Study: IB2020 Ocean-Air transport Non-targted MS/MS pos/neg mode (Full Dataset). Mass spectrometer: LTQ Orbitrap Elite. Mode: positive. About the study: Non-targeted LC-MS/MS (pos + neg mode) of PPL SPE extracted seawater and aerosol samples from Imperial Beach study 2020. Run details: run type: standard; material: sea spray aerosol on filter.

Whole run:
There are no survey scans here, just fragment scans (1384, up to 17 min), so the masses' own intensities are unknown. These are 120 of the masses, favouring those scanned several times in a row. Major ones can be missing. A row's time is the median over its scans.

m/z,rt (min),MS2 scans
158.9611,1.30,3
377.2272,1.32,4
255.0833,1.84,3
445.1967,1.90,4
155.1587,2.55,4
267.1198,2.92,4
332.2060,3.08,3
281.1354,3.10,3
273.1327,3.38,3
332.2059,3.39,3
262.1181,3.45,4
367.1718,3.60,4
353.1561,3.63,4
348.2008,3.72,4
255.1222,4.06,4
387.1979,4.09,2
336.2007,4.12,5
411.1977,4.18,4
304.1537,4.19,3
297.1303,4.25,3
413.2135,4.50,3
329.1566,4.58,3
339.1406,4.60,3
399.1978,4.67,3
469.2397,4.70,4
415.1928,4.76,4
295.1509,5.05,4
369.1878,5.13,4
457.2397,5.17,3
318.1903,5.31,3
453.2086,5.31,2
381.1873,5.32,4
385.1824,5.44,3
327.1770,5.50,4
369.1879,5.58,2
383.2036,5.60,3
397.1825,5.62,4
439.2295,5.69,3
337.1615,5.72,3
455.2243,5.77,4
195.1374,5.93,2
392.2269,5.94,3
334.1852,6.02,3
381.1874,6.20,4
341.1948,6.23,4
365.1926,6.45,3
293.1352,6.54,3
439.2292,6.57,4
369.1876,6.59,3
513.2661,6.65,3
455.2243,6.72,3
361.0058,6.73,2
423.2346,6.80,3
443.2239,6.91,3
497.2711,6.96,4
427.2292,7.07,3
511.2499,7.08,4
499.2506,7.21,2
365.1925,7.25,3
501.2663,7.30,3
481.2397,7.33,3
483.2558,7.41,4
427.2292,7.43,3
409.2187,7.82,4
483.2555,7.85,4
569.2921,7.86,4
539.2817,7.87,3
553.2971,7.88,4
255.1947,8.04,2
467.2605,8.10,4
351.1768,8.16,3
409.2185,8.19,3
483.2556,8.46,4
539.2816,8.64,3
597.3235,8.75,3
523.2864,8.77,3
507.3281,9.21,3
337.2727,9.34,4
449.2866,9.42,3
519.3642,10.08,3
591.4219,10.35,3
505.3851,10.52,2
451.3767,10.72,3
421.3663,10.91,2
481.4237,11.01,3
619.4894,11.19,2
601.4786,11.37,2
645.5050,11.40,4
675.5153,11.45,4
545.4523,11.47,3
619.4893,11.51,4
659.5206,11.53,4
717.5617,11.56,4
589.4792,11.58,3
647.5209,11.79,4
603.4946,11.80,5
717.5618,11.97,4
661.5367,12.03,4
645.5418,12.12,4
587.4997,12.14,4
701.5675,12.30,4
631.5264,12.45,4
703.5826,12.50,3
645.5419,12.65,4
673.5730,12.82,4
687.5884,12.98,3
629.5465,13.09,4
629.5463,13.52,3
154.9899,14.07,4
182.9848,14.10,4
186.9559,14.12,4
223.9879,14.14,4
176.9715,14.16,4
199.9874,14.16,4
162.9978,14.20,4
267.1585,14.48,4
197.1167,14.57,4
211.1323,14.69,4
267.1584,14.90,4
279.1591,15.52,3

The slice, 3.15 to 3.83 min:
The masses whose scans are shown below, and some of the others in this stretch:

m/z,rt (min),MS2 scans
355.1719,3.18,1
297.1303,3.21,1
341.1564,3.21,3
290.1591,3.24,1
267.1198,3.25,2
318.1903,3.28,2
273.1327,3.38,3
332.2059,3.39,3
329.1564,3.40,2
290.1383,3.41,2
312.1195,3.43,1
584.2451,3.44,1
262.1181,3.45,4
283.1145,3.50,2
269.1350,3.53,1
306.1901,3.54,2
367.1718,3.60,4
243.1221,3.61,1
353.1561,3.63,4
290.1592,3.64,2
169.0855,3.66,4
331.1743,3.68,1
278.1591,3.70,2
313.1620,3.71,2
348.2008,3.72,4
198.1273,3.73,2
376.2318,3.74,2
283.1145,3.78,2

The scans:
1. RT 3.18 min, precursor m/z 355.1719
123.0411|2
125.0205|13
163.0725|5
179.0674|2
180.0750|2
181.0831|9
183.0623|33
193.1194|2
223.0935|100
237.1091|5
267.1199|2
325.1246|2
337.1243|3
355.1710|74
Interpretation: Ion C16H28NaO7+, likely [M+Na]+ of C16H28O7; structure open. Estimated probability 0.81.
Assigned peaks: 125.0205 = C4H6NaO3+; 163.0725 = C8H12NaO2+ (loss of C8H16O5); 181.0831 = C8H14NaO3+ (loss of C8H14O4); 183.0623 = C7H12NaO4+ (loss of C9H16O3); 223.0935 = C10H16NaO4+ (loss of C6H12O3); 237.1091 = C11H18NaO4+ (loss of C5H10O3); 355.1710 = C16H28NaO7+ precursor

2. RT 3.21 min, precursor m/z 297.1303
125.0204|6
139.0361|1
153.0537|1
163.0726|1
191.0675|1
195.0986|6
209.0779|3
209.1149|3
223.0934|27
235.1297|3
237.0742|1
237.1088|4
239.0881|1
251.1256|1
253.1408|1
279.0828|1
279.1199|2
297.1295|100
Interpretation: Ion C13H22NaO6+, likely [M+Na]+ of C13H22O6; structure open. Estimated probability 0.99.
Assigned peaks: 125.0204 = C4H6NaO3+ (loss of C9H16O3); 139.0361 = C5H8NaO3+ (loss of C8H14O3); 191.0675 = C9H12NaO3+ (loss of C4H10O3); 195.0986 = C9H16NaO3+ (loss of C4H6O3); 209.0779 = C9H14NaO4+ (loss of C4H8O2); 209.1149 = C10H18NaO3+ (loss of C3H4O3); 223.0934 = C10H16NaO4+ (loss of C3H6O2); 235.1297 = C12H20NaO3+ (loss of CH2O3); 237.0742 = C10H14NaO5+ (loss of C3H8O); 237.1088 = C11H18NaO4+ (loss of C2H4O2); 239.0881 = C10H16NaO5+ (loss of C3H6O); 253.1408 = C12H22NaO4+ (loss of CO2); 279.1199 = C13H20NaO5+ (loss of H2O); 297.1295 = C13H22NaO6+ precursor

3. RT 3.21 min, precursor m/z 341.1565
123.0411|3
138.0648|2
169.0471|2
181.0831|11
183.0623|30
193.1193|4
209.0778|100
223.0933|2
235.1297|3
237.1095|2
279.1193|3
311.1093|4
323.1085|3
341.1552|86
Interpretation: Ion C15H26NaO7+, likely [M+Na]+ of C15H26O7; structure open. Estimated probability 0.78.
Assigned peaks: 181.0831 = C8H14NaO3+ (loss of C7H12O4); 183.0623 = C7H12NaO4+ (loss of C8H14O3); 209.0778 = C9H14NaO4+ (loss of C6H12O3); 341.1552 = C15H26NaO7+ precursor

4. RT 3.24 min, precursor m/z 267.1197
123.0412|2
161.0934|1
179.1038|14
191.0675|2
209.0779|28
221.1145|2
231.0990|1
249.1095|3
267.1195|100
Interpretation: Ion C12H20NaO5+, likely [M+Na]+ of C12H20O5; structure open. Estimated probability 0.91.
Assigned peaks: 161.0934 = C9H14NaO+ (loss of C3H6O4); 179.1038 = C9H16NaO2+ (loss of C3H4O3); 191.0675 = C9H12NaO3+ (loss of C3H8O2); 209.0779 = C9H14NaO4+ (loss of C3H6O); 221.1145 = C11H18NaO3+ (loss of CH2O2); 249.1095 = C12H18NaO4+ (loss of H2O); 267.1195 = C12H20NaO5+ precursor

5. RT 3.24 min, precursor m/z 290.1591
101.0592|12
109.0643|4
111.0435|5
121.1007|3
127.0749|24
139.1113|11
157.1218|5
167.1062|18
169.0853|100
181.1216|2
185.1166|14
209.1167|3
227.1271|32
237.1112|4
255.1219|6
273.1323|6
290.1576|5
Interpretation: The ion is C13H24NO6+. Estimated probability 0.99.
Assigned peaks: 101.0592 = C5H9O2+ (loss of C8H15NO4); 109.0643 = C7H9O+ (loss of C6H15NO5); 111.0435 = C6H7O2+ (loss of C7H17NO4); 127.0749 = C7H11O2+ (loss of C6H13NO4); 139.1113 = C9H15O+ (loss of C4H9NO5); 157.1218 = C9H17O2+ (loss of C4H7NO4); 167.1062 = C10H15O2+ (loss of C3H9NO4); 169.0853 = C9H13O3+ (loss of C4H11NO3); 185.1166 = C10H17O3+ (loss of C3H7NO3); 227.1271 = C12H19O4+ (loss of CH5NO2); 255.1219 = C13H19O5+ (loss of H2O + NH3); 273.1323 = C13H21O6+ (loss of NH3); 290.1576 = C13H24NO6+ precursor

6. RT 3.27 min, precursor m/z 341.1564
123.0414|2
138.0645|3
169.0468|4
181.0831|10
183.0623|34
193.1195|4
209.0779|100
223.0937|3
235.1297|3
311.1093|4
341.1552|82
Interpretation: Ion C15H26NaO7+, likely [M+Na]+ of C15H26O7; structure open. Estimated probability 0.78.
Assigned peaks: 181.0831 = C8H14NaO3+ (loss of C7H12O4); 183.0623 = C7H12NaO4+ (loss of C8H14O3); 209.0779 = C9H14NaO4+ (loss of C6H12O3); 341.1552 = C15H26NaO7+ precursor

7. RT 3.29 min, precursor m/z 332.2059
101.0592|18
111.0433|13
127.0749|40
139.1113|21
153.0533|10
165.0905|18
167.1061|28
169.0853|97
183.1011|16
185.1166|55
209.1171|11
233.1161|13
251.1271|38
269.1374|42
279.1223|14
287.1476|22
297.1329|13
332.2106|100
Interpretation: Mass differences fit C2H7N to 287.1476. Ranked ion formulas (unconfirmed): C16H30NO6+ 0.60. Under C16H30NO6+: fragments: 287.1476 C14H23O6+, 269.1374 C14H21O5+, 251.1271 C14H19O4+, 233.1161 C14H17O3+, 185.1166 C10H17O3+, 183.1011 C10H15O3+, 169.0853 C9H13O3+, 167.1061 C10H15O2+, 165.0905 C10H13O2+, 153.0533 C8H9O3+, 139.1113 C9H15O+, 127.0749 C7H11O2+, 111.0433 C6H7O2+, 101.0592 C5H9O2+.

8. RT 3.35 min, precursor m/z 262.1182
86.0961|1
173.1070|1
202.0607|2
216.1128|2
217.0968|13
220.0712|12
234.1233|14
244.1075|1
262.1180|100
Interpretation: Putatively Imazapyr (C13H15N3O3, [M+H]+): c1(C(=O)O)cccnc1C1=NC(C)(C(C)C)C(=O)N1.
Assigned peaks: 86.0961 = C5H12N+ (loss of C8H4N2O3); 173.1070 = C11H13N2+ (loss of C2H3NO3); 202.0607 = C10H8N3O2+ (loss of C3H8O); 216.1128 = C12H14N3O+ (loss of CH2O2); 217.0968 = C12H13N2O2+ (loss of CH3NO); 220.0712 = C10H10N3O3+ (loss of C3H6); 234.1233 = C12H16N3O2+ (loss of CO); 244.1075 = C13H14N3O2+ (loss of H2O); 262.1180 = C13H16N3O3+ precursor

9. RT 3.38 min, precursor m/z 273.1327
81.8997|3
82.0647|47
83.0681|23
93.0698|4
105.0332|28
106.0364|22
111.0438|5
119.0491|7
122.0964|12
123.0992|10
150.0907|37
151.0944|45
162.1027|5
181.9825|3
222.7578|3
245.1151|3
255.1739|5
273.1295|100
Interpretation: Fragments with one fitting formula: 122.0964 C8H12N+, 93.0698 C7H9+, 82.0647 C5H8N+.

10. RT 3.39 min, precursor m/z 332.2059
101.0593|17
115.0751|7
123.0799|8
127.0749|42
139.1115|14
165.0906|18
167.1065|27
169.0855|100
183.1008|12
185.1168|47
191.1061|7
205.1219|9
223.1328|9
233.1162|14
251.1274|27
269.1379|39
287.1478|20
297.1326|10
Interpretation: Mass differences fit C2H7N to 287.1478. Ranked ion formulas (unconfirmed): C16H30NO6+ 0.58. Under C16H30NO6+: peaks explained: 287.1478 C14H23O6+, 269.1379 C14H21O5+, 251.1274 C14H19O4+, 233.1162 C14H17O3+, 223.1328 C13H19O3+, 205.1219 C13H17O2+, 185.1168 C10H17O3+, 183.1008 C10H15O3+, 169.0855 C9H13O3+, 167.1065 C10H15O2+, 165.0906 C10H13O2+, 139.1115 C9H15O+, 127.0749 C7H11O2+, 115.0751 C6H11O2+, 101.0593 C5H9O2+.

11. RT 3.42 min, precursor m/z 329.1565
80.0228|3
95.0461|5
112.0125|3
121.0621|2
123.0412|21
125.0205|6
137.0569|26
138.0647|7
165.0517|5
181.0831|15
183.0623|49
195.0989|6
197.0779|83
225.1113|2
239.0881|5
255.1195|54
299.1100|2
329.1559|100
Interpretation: Ion C14H26NaO7+, likely [M+Na]+ of C14H26O7; structure open. Estimated probability 0.81.
Assigned peaks: 95.0461 = C4H8NaO+; 125.0205 = C4H6NaO3+; 137.0569 = C6H10NaO2+ (loss of C8H16O5); 165.0517 = C7H10NaO3+ (loss of C7H16O4); 181.0831 = C8H14NaO3+ (loss of C6H12O4); 183.0623 = C7H12NaO4+ (loss of C7H14O3); 195.0989 = C9H16NaO3+ (loss of C5H10O4); 197.0779 = C8H14NaO4+ (loss of C6H12O3); 239.0881 = C10H16NaO5+ (loss of C4H10O2); 255.1195 = C11H20NaO5+ (loss of C3H6O2); 329.1559 = C14H26NaO7+ precursor

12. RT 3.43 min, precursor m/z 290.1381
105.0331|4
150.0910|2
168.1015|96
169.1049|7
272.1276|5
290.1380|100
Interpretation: Putatively Benzoylecgonine (C16H19NO4, [M+H]+): CN1C2CCC1C(C(=O)O)C(OC(=O)c1ccccc1)C2.
Assigned peaks: 105.0331 = C7H5O+ benzoyl; 150.0910 = C9H12NO+ (loss of C7H8O3); 168.1015 = C9H14NO2+ (piece *C1CC2CCC(C1C(=O)O)N2C); 272.1276 = C16H18NO3+ (loss of H2O); 290.1380 = C16H20NO4+ precursor

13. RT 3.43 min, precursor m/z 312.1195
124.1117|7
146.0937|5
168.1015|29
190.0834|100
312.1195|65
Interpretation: Appears at about the same time as scan 12, and together they fit one molecule, C16H19NO4, as [M+H]+ there and [M+Na]+ here. Benzoylecgonine, CN1C2CCC1C(C(=O)O)C(OC(=O)c1ccccc1)C2; C16H19NO4, [M+Na]+. No standard was run. Estimated probability 0.93. Class: Benzene and substituted derivatives.
Assigned peaks: 124.1117 = C8H14N+ (loss of C8H5NaO4); 146.0937 = C8H13NNa+ (loss of C8H6O4); 168.1015 = C9H14NO2+ (piece *C1CC2CCC(C1C(=O)O)N2C); 190.0834 = C9H13NNaO2+ (loss of C7H6O2); 312.1195 = C16H19NNaO4+ precursor
Structure candidates for C16H19NO4 [M+Na]+, most likely first: 93% Benzoylecgonine, CN1C2CCC1C(C(=O)O)C(OC(=O)c1ccccc1)C2; 7% other

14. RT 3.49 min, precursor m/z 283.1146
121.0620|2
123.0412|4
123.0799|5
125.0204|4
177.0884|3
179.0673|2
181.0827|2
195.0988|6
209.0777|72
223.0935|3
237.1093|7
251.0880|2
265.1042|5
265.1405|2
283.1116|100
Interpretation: Ranked ion formulas (unconfirmed): C12H20NaO6+ 0.40.

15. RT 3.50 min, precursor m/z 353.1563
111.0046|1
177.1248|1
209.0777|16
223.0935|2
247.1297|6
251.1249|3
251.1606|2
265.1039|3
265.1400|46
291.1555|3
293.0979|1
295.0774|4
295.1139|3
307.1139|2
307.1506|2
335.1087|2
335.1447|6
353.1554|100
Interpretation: Ion C16H26NaO7+, likely [M+Na]+ of C16H26O7; structure open. Estimated probability 0.81.
Assigned peaks: 209.0777 = C9H14NaO4+ (loss of C7H12O3); 223.0935 = C10H16NaO4+ (loss of C6H10O3); 247.1297 = C13H20NaO3+ (loss of C3H6O4); 251.1249 = C12H20NaO4+ (loss of C4H6O3); 265.1039 = C12H18NaO5+ (loss of C4H8O2); 265.1400 = C13H22NaO4+ (loss of C3H4O3); 291.1555 = C15H24NaO4+ (loss of CH2O3); 295.0774 = C12H16NaO7+ (loss of C4H10); 295.1139 = C13H20NaO6+ (loss of C3H6O); 335.1447 = C16H24NaO6+ (loss of H2O); 353.1554 = C16H26NaO7+ precursor

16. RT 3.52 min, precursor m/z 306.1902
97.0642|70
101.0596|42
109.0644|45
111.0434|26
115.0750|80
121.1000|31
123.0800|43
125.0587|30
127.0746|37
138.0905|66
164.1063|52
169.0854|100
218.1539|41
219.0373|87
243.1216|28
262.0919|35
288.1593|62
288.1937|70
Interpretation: Tentative composition C14H28NO6+. A better scan would help confirm this. Estimated probability 0.78.
Assigned peaks: 97.0642 = C6H9O+; 101.0596 = C5H9O2+; 109.0644 = C7H9O+; 111.0434 = C6H7O2+; 115.0750 = C6H11O2+ (loss of C8H17NO4); 121.1000 = C9H13+; 125.0587 = C7H9O2+; 127.0746 = C7H11O2+ (loss of C7H17NO4); 138.0905 = C8H12NO+; 164.1063 = C10H14NO+; 243.1216 = C12H19O5+

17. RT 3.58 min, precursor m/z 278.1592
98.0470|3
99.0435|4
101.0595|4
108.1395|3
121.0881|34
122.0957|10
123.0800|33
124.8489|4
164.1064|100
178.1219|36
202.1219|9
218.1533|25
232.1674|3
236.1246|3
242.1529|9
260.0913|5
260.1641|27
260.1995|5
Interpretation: Ranked ion formulas (unconfirmed): C12H24NO6+ 0.31.

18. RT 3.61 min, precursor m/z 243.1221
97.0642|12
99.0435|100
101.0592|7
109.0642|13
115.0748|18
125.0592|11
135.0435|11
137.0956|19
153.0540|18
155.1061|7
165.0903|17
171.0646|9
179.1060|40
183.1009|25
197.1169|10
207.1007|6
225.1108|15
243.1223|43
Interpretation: The ion is C12H19O5+. Estimated probability 1.00.
Assigned peaks: 97.0642 = C6H9O+ (loss of C6H10O4); 99.0435 = C5H7O2+ (loss of C7H12O3); 101.0592 = C5H9O2+ (loss of C7H10O3); 109.0642 = C7H9O+ (loss of C5H10O4); 115.0748 = C6H11O2+ (loss of C6H8O3); 125.0592 = C7H9O2+ (loss of C5H10O3); 137.0956 = C9H13O+ (loss of C3H6O4); 153.0540 = C8H9O3+ (loss of C4H10O2); 155.1061 = C9H15O2+ (loss of C3H4O3); 165.0903 = C10H13O2+ (loss of C2H6O3); 171.0646 = C8H11O4+ (loss of C4H8O); 179.1060 = C11H15O2+ (loss of CH2O2 + H2O); 183.1009 = C10H15O3+ (loss of C2H4O2); 197.1169 = C11H17O3+ (loss of CH2O2); 207.1007 = C12H15O3+ (loss of 2 H2O); 225.1108 = C12H17O4+ (loss of H2O); 243.1223 = C12H19O5+ precursor

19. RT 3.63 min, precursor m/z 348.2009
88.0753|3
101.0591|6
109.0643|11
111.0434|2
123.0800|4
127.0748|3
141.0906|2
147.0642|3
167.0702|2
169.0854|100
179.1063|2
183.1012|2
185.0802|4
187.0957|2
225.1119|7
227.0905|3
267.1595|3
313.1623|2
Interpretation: Ion C16H30NO7+, likely [M+NH4]+ of C16H26O7; structure open. Estimated probability 0.94.
Assigned peaks: 101.0591 = C5H9O2+; 109.0643 = C7H9O+; 169.0854 = C9H13O3+ (loss of C7H17NO4)

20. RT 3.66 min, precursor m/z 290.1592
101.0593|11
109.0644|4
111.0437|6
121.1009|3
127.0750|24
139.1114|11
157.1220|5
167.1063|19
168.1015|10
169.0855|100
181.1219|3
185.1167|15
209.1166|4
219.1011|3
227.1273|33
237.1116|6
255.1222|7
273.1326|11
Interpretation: The ion is C13H24NO6+. Estimated probability 0.99.
Assigned peaks: 101.0593 = C5H9O2+ (loss of C8H15NO4); 109.0644 = C7H9O+ (loss of C6H15NO5); 111.0437 = C6H7O2+ (loss of C7H17NO4); 127.0750 = C7H11O2+ (loss of C6H13NO4); 139.1114 = C9H15O+ (loss of C4H9NO5); 157.1220 = C9H17O2+ (loss of C4H7NO4); 167.1063 = C10H15O2+ (loss of C3H9NO4); 168.1015 = C9H14NO2+ (loss of C4H10O4); 169.0855 = C9H13O3+ (loss of C4H11NO3); 185.1167 = C10H17O3+ (loss of C3H7NO3); 227.1273 = C12H19O4+ (loss of CH5NO2); 237.1116 = C13H17O4+ (loss of 2 H2O + NH3); 255.1222 = C13H19O5+ (loss of H2O + NH3); 273.1326 = C13H21O6+ (loss of NH3)

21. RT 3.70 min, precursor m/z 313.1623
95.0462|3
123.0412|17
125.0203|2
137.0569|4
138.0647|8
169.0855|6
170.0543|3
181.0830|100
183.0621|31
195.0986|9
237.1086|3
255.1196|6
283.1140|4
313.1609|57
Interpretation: Ion C14H26NaO6+, likely [M+Na]+ of C14H26O6; structure open. Estimated probability 0.88.
Assigned peaks: 137.0569 = C6H10NaO2+ (loss of C8H16O4); 169.0855 = C9H13O3+; 181.0830 = C8H14NaO3+ (loss of C6H12O3); 183.0621 = C7H12NaO4+ (loss of C7H14O2); 195.0986 = C9H16NaO3+ (loss of C5H10O3); 255.1196 = C11H20NaO5+ (loss of C3H6O); 313.1609 = C14H26NaO6+ precursor

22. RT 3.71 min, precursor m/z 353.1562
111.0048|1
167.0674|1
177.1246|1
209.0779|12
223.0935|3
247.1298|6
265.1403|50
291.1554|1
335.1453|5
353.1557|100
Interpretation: Ion C16H26NaO7+, likely [M+Na]+ of C16H26O7; structure open. Estimated probability 0.84.
Assigned peaks: 209.0779 = C9H14NaO4+ (loss of C7H12O3); 223.0935 = C10H16NaO4+ (loss of C6H10O3); 247.1298 = C13H20NaO3+ (loss of C3H6O4); 265.1403 = C13H22NaO4+ (loss of C3H4O3); 335.1453 = C16H24NaO6+ (loss of H2O); 353.1557 = C16H26NaO7+ precursor

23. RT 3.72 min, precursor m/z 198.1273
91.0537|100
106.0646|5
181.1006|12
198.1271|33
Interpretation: The ion is C14H16N+. Estimated probability 1.00.
Assigned peaks: 91.0537 = C7H7+ (loss of C7H9N); 106.0646 = C7H8N+ (loss of C7H8); 181.1006 = C14H13+ (loss of NH3); 198.1271 = C14H16N+ precursor

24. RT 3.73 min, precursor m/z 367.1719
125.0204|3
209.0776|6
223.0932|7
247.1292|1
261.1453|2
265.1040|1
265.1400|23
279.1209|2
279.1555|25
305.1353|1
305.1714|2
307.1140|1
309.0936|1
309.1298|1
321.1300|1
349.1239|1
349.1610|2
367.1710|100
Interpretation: Ion C17H28NaO7+, likely [M+Na]+ of C17H28O7; structure open. Estimated probability 0.91.
Assigned peaks: 125.0204 = C4H6NaO3+; 209.0776 = C9H14NaO4+ (loss of C8H14O3); 223.0932 = C10H16NaO4+ (loss of C7H12O3); 247.1292 = C13H20NaO3+ (loss of C4H8O4); 261.1453 = C14H22NaO3+ (loss of C3H6O4); 265.1400 = C13H22NaO4+ (loss of C4H6O3); 279.1555 = C14H24NaO4+ (loss of C3H4O3); 305.1714 = C16H26NaO4+ (loss of CH2O3); 307.1140 = C14H20NaO6+ (loss of C3H8O); 309.1298 = C14H22NaO6+ (loss of C3H6O); 349.1610 = C17H26NaO6+ (loss of H2O); 367.1710 = C17H28NaO7+ precursor

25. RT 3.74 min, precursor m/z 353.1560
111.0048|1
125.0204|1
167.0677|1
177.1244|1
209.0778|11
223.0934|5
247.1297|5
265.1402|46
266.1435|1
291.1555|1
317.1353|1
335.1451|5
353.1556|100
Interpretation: Ion C16H26NaO7+, likely [M+Na]+ of C16H26O7; structure open. Estimated probability 0.84.
Assigned peaks: 209.0778 = C9H14NaO4+ (loss of C7H12O3); 223.0934 = C10H16NaO4+ (loss of C6H10O3); 247.1297 = C13H20NaO3+ (loss of C3H6O4); 265.1402 = C13H22NaO4+ (loss of C3H4O3); 335.1451 = C16H24NaO6+ (loss of H2O); 353.1556 = C16H26NaO7+ precursor

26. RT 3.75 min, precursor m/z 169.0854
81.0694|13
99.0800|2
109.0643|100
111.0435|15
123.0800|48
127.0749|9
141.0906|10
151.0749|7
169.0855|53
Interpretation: The ion is C9H13O3+. Estimated probability 1.00.
Assigned peaks: 81.0694 = C6H9+ (loss of C3H4O3); 109.0643 = C7H9O+ (loss of C2H4O2); 111.0435 = C6H7O2+ (loss of C3H6O); 127.0749 = C7H11O2+ (loss of C2H2O); 141.0906 = C8H13O2+ (loss of CO); 151.0749 = C9H11O2+ (loss of H2O); 169.0855 = C9H13O3+ precursor

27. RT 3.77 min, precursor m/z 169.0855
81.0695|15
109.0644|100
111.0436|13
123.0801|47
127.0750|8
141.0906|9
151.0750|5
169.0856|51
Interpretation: The ion is C9H13O3+. Estimated probability 1.00.
Assigned peaks: 81.0695 = C6H9+ (loss of C3H4O3); 109.0644 = C7H9O+ (loss of C2H4O2); 111.0436 = C6H7O2+ (loss of C3H6O); 127.0750 = C7H11O2+ (loss of C2H2O); 141.0906 = C8H13O2+ (loss of CO); 151.0750 = C9H11O2+ (loss of H2O); 169.0856 = C9H13O3+ precursor

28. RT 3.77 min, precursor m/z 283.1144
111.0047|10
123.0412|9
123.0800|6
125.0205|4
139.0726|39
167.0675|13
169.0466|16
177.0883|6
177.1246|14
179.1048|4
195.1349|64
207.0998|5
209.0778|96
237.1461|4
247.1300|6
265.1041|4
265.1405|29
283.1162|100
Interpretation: Ion C12H20NaO6+, likely [M+Na]+ of C12H20O6; structure open. Estimated probability 0.93.
Assigned peaks: 111.0047 = C3H4NaO3+ (loss of C9H16O3); 139.0726 = C6H12NaO2+ (loss of C6H8O4); 167.0675 = C7H12NaO3+ (loss of C5H8O3); 169.0466 = C6H10NaO4+ (loss of C6H10O2); 177.0883 = C9H14NaO2+ (loss of C3H6O4); 177.1246 = C10H18NaO+ (loss of C2H2O5); 195.1349 = C10H20NaO2+ (loss of C2O4); 209.0778 = C9H14NaO4+ (loss of C3H6O2); 265.1041 = C12H18NaO5+ (loss of H2O); 283.1162 = C12H20NaO6+ precursor

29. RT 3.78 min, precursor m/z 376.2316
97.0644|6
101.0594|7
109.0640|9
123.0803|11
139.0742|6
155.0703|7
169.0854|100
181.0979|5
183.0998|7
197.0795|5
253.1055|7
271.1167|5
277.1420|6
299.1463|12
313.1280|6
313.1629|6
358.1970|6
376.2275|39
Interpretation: Tentative composition C18H34NO7+. A better scan would help confirm this. Estimated probability 0.86.
Assigned peaks: 97.0644 = C6H9O+; 101.0594 = C5H9O2+; 109.0640 = C7H9O+; 139.0742 = C8H11O2+; 155.0703 = C8H11O3+; 169.0854 = C9H13O3+; 183.0998 = C10H15O3+ (loss of C8H19NO4); 197.0795 = C10H13O4+; 277.1420 = C16H21O4+; 299.1463 = C15H23O6+; 313.1629 = C16H25O6+; 376.2275 = C18H34NO7+ precursor

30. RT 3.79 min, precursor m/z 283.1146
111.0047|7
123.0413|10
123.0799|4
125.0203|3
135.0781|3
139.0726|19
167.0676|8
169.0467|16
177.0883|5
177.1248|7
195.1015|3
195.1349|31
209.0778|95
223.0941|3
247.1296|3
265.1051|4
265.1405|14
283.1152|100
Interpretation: Ion C12H20NaO6+, likely [M+Na]+ of C12H20O6; structure open. Estimated probability 0.93.
Assigned peaks: 111.0047 = C3H4NaO3+ (loss of C9H16O3); 139.0726 = C6H12NaO2+ (loss of C6H8O4); 167.0676 = C7H12NaO3+ (loss of C5H8O3); 169.0467 = C6H10NaO4+ (loss of C6H10O2); 177.0883 = C9H14NaO2+ (loss of C3H6O4); 177.1248 = C10H18NaO+ (loss of C2H2O5); 195.1349 = C10H20NaO2+ (loss of C2O4); 209.0778 = C9H14NaO4+ (loss of C3H6O2); 265.1051 = C12H18NaO5+ (loss of H2O); 283.1152 = C12H20NaO6+ precursor

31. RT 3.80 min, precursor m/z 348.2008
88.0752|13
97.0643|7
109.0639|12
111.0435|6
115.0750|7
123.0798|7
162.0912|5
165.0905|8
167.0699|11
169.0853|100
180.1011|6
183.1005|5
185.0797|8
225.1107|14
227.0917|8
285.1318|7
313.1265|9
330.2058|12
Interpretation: Ion C16H30NO7+, likely [M+NH4]+ of C16H26O7; structure open. A better scan would help confirm this. Estimated probability 0.86.
Assigned peaks: 97.0643 = C6H9O+; 109.0639 = C7H9O+; 111.0435 = C6H7O2+; 115.0750 = C6H11O2+; 162.0912 = C10H12NO+; 165.0905 = C10H13O2+; 167.0699 = C9H11O3+; 169.0853 = C9H13O3+ (loss of C7H17NO4); 180.1011 = C10H14NO2+; 183.1005 = C10H15O3+ (loss of C6H15NO4); 185.0797 = C9H13O4+ (loss of C7H17NO3); 285.1318 = C14H21O6+

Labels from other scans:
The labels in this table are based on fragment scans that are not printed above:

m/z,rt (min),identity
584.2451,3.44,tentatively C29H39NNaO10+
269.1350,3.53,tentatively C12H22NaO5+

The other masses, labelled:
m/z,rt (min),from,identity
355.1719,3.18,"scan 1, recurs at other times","probably C16H28O7 [M+Na]+ (perhaps background, or a peak's tail)"
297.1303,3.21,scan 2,probably C13H22O6 [M+Na]+
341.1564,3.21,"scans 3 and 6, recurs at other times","probably C15H26O7 [M+Na]+ (perhaps background, or a peak's tail)"
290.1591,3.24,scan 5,C13H24NO6+
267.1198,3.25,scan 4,probably C12H20O5 [M+Na]+
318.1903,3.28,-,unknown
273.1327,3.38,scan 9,unknown
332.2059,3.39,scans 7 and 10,unknown
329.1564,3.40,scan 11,probably C14H26O7 [M+Na]+
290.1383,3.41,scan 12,"putatively Benzoylecgonine, C16H19NO4 [M+H]+"
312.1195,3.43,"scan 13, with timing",probably [M+Na]+ of the molecule that gives 290.1383 (putatively Benzoylecgonine)
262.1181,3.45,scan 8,"putatively Imazapyr, C13H15N3O3 [M+H]+"
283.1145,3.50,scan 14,unknown
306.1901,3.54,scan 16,tentatively C14H28NO6+
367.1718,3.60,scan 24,probably C17H28O7 [M+Na]+
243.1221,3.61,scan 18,C12H19O5+
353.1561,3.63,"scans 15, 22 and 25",probably C16H26O7 [M+Na]+
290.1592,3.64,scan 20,C13H24NO6+
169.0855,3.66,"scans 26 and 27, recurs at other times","C9H13O3+ (perhaps background, or a peak's tail)"
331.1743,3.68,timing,probably [M+H]+ of the molecule that gives 353.1561 (C16H26O7)
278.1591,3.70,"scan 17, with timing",probably [M+NH4]+ of the molecule that gives 283.1145 (C12H20O6)
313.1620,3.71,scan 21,probably C14H26O6 [M+Na]+
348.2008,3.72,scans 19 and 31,probably C16H26O7 [M+NH4]+
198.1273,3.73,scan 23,C14H16N+
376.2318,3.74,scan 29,tentatively C18H34NO7+
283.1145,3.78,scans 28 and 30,probably C12H20O6 [M+Na]+

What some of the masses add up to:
- At 3.41 min, 2 masses probably come from one molecule, putatively Benzoylecgonine (C16H19NO4): 290.1383 [M+H]+ and 312.1195 [M+Na]+.
- At 3.63 min, 2 masses probably come from one molecule, C16H26O7: 353.1561 [M+Na]+ and 331.1743 [M+H]+.
- At 3.78 min, 2 masses probably come from one molecule, C12H20O6: 283.1145 [M+Na]+ and 278.1591 [M+NH4]+.